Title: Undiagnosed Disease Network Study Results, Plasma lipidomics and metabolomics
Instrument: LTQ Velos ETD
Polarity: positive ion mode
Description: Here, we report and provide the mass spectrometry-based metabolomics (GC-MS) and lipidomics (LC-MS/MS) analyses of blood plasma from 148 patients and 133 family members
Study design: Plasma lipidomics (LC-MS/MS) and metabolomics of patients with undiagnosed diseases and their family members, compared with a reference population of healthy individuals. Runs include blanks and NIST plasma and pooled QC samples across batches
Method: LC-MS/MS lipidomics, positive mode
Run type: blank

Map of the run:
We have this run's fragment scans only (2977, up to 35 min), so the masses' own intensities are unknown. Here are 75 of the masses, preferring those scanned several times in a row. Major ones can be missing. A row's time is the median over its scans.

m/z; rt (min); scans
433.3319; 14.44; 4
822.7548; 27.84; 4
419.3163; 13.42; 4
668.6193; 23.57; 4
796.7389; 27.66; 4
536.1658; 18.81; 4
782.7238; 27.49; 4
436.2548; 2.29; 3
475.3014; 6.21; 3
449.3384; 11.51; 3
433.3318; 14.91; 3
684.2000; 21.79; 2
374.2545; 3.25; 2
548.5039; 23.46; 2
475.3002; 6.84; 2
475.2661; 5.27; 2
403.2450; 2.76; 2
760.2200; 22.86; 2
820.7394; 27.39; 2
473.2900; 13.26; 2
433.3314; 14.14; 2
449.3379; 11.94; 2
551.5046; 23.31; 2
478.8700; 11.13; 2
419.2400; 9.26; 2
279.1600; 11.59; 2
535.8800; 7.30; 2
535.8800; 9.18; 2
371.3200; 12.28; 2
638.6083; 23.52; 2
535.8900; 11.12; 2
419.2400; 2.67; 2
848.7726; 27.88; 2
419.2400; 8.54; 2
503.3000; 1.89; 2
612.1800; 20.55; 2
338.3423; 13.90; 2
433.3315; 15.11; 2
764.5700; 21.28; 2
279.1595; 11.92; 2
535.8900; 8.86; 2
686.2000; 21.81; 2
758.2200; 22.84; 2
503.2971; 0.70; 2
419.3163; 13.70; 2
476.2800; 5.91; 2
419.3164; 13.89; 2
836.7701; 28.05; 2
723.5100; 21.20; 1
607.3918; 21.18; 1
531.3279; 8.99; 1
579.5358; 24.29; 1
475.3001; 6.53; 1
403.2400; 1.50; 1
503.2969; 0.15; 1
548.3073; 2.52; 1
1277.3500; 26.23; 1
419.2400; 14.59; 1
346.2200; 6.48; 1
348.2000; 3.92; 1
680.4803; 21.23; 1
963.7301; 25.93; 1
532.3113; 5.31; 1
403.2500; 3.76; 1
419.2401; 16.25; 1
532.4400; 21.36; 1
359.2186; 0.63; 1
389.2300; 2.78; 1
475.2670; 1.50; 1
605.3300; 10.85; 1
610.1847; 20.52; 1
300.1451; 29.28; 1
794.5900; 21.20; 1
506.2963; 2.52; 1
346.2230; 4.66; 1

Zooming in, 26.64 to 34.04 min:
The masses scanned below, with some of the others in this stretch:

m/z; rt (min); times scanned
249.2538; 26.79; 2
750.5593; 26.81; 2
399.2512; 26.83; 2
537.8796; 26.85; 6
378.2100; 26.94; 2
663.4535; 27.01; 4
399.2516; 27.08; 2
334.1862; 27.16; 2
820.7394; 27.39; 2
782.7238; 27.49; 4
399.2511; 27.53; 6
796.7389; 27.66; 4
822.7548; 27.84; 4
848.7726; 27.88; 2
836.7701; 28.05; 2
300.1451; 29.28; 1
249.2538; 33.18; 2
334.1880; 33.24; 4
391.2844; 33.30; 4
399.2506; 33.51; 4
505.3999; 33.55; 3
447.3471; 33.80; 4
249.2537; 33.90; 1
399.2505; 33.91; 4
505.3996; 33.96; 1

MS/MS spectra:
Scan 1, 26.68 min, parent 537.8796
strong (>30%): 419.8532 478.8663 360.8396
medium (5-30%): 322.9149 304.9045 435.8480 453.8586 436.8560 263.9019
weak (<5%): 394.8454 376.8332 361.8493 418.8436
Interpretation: Likely inorganic or metal-containing ion.

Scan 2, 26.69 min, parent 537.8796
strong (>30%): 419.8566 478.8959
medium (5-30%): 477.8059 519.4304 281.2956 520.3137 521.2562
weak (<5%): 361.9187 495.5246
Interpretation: Likely inorganic or metal-containing ion.

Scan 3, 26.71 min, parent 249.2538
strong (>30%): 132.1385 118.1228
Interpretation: By mass alone: 132.1385 C7H18NO+, 118.1228 C6H16NO+. No confident formula. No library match.

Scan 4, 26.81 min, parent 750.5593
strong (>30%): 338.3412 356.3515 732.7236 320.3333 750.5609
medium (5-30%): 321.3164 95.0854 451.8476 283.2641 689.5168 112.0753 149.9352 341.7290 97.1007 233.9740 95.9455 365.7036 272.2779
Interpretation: By mass alone: 112.0753 C6H10NO+, 95.0854 C7H11+. No confident formula. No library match.

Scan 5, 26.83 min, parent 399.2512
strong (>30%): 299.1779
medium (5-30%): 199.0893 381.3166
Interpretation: [M+H]+ of C18H39O7P, probably Tri(butoxyethyl)phosphate, CCCCOCCOP(=O)(OCCOCCCC)OCCOCCCC. Likely class: Organic phosphoric acids and derivatives. A better scan would help confirm this.
Annotated peaks:
m/z 299.1779 C16H28O3P+
Ranked candidates for C18H39O7P [M+H]+:
0.83 Tri(butoxyethyl)phosphate, CCCCOCCOP(=O)(OCCOCCCC)OCCOCCCC
0.17 something else

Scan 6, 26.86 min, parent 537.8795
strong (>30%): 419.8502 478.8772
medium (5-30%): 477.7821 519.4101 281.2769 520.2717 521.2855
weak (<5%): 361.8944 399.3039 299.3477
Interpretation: Likely inorganic or metal-containing ion. A better scan would help confirm this.

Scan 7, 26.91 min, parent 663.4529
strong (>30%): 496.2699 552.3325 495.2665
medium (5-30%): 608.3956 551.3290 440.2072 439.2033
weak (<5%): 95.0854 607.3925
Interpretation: [M+H]+ of C42H63O4P, probably Tris(2,4-di-tert-butylphenyl)phosphate, CC(C)(C)c1ccc(OP(=O)(Oc2ccc(C(C)(C)C)cc2C(C)(C)C)Oc2ccc(C(C)(C)C)cc2C(C)(C)C)c(C(C)(C)C)c1.

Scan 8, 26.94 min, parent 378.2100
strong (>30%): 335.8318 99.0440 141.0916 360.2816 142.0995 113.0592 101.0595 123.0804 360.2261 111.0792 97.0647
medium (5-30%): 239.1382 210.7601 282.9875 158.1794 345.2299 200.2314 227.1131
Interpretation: By mass alone: 123.0804 C8H11O+, 101.0595 C5H9O2+, 99.0440 C5H7O2+, 97.0647 C6H9O+. No confident formula. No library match.

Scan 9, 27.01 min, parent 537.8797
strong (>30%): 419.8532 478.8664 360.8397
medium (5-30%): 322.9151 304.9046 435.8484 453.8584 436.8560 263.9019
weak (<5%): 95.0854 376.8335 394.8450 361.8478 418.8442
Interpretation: Likely inorganic or metal-containing ion.

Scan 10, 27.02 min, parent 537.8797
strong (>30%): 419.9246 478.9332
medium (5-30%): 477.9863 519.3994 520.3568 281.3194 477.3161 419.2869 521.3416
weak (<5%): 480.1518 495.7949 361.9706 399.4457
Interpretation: Likely inorganic or metal-containing ion. A better scan would help confirm this.

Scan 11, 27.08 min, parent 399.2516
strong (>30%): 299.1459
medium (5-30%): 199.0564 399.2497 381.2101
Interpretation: Composition C18H40O7P+; not identified further. A better scan would help confirm this. Much of the strong signal is not assigned to this ion.

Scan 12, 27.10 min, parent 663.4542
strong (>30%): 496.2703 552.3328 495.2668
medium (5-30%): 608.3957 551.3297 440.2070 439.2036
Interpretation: [M+H]+ of C42H63O4P, probably Tris(2,4-di-tert-butylphenyl)phosphate, CC(C)(C)c1ccc(OP(=O)(Oc2ccc(C(C)(C)C)cc2C(C)(C)C)Oc2ccc(C(C)(C)C)cc2C(C)(C)C)c(C(C)(C)C)c1.

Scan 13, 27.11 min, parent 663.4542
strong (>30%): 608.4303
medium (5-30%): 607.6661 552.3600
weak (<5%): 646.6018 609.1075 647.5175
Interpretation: Composition C42H64O4P+; not identified further. A better scan would help confirm this.

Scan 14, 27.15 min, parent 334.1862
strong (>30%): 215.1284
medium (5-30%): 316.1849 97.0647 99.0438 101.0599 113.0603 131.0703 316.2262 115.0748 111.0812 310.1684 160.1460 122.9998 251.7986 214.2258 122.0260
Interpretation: By mass alone: 131.0703 C6H11O3+, 101.0599 C5H9O2+, 99.0438 C5H7O2+, 97.0647 C6H9O+. Formula candidates: C15H28NO7+ 0.16. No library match.

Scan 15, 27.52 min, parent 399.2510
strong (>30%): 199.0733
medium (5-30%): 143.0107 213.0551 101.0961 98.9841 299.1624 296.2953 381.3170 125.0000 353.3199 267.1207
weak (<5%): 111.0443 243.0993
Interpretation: Likely Tri(butoxyethyl)phosphate, CCCCOCCOP(=O)(OCCOCCCC)OCCOCCCC or a close isomer (C18H39O7P, [M+H]+). Likely class: Organic phosphoric acids and derivatives.
Annotated peaks:
m/z 98.9841 H4O4P+
m/z 101.0961 C6H13O+
m/z 111.0443 C6H7O2+
m/z 125.0000 C2H6O4P+
m/z 143.0107 C2H8O5P+
m/z 199.0733 C6H16O5P+
m/z 299.1624 C12H28O6P+
Ranked candidates for C18H39O7P [M+H]+:
0.41 Tri(butoxyethyl)phosphate, CCCCOCCOP(=O)(OCCOCCCC)OCCOCCCC
0.59 something else

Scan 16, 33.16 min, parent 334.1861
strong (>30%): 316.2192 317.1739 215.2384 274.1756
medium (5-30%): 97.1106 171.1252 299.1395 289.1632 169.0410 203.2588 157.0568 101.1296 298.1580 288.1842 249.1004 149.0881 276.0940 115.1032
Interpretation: No confident formula. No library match.

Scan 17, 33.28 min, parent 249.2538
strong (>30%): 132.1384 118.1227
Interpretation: By mass alone: 132.1384 C7H18NO+, 118.1227 C6H16NO+. No confident formula. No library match.

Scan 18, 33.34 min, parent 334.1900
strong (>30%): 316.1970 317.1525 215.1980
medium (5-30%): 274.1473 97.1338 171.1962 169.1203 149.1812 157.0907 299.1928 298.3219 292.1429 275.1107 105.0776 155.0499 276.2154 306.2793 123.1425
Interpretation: Mass differences fit C3H6 to 292.1429. No confident formula. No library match.

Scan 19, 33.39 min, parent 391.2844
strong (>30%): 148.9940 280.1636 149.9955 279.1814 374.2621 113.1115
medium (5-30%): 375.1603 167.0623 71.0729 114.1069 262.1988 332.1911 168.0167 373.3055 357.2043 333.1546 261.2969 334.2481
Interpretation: Composition C24H39O4+; not identified further. A better scan would help confirm this. Much of the strong signal is not assigned to this ion.

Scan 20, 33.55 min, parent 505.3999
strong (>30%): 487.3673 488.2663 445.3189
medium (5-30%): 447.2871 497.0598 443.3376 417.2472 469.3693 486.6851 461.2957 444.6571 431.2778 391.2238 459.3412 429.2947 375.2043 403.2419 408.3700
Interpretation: Ion formula probably C30H53N2O4+. A better scan would help confirm this.

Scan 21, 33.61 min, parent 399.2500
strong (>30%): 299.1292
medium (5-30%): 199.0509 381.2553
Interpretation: Composition C18H40O7P+; not identified further. A better scan would help confirm this. Much of the strong signal is not assigned to this ion.

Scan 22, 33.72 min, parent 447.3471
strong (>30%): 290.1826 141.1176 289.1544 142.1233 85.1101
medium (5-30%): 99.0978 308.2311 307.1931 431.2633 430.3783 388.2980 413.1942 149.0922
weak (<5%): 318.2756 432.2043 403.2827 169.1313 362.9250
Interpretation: Ion formula probably C28H47O4+. A better scan would help confirm this. Much of the strong signal is not assigned to this ion.

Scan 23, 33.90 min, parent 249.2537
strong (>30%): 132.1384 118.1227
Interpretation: By mass alone: 132.1384 C7H18NO+, 118.1227 C6H16NO+. No confident formula. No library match.

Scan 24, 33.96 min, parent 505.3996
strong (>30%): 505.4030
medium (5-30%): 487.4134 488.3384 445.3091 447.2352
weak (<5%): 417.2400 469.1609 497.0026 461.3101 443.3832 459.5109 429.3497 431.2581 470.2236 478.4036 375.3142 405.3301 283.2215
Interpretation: Ion formula probably C30H53N2O4+. A better scan would help confirm this.

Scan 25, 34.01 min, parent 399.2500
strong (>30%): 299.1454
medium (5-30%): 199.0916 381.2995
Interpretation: Composition C18H40O7P+; not identified further. A better scan would help confirm this. Much of the strong signal is not assigned to this ion.

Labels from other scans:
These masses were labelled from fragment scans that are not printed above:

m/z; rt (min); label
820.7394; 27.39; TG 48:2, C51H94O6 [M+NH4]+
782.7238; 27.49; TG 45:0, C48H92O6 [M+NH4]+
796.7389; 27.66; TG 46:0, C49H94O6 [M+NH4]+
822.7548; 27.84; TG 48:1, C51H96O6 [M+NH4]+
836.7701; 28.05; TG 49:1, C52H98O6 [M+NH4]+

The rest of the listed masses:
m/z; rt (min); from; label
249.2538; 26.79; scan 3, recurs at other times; no label (perhaps background, or a peak's tail)
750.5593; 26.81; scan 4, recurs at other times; no label (perhaps background, or a peak's tail)
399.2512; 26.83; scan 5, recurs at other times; likely Tri(butoxyethyl)phosphate, C18H39O7P [M+H]+, usually a lab contaminant (perhaps background, or a peak's tail)
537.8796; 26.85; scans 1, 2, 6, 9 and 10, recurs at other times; probably an inorganic or metal-containing ion (perhaps background, or a peak's tail)
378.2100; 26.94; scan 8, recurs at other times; no label (perhaps background, or a peak's tail)
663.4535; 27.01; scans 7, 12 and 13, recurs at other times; likely Tris(2,4-di-tert-butylphenyl)phosphate, C42H63O4P [M+H]+, usually a lab contaminant (perhaps background, or a peak's tail)
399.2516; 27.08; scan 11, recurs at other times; probably C18H40O7P+ (the spectrum may be mixed) (perhaps background, or a peak's tail)
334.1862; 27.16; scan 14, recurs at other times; no label (perhaps background, or a peak's tail)
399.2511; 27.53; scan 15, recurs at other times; likely Tri(butoxyethyl)phosphate or an isomer, C18H39O7P [M+H]+, usually a lab contaminant (perhaps background, or a peak's tail)
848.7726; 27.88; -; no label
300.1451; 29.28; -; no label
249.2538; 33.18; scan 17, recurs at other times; no label (perhaps background, or a peak's tail)
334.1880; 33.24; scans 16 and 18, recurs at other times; no label (perhaps background, or a peak's tail)
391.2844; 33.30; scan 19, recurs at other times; probably C24H39O4+ (the spectrum may be mixed) (perhaps background, or a peak's tail)
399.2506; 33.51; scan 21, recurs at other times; probably C18H40O7P+ (the spectrum may be mixed) (perhaps background, or a peak's tail)
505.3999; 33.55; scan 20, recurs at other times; tentatively C30H53N2O4+ (perhaps background, or a peak's tail)
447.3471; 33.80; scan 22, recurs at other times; tentatively C28H47O4+ (the spectrum may be mixed) (perhaps background, or a peak's tail)
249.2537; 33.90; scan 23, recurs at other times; no label (perhaps background, or a peak's tail)
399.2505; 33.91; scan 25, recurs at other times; probably C18H40O7P+ (the spectrum may be mixed) (perhaps background, or a peak's tail)
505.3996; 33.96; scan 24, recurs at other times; tentatively C30H53N2O4+ (perhaps background, or a peak's tail)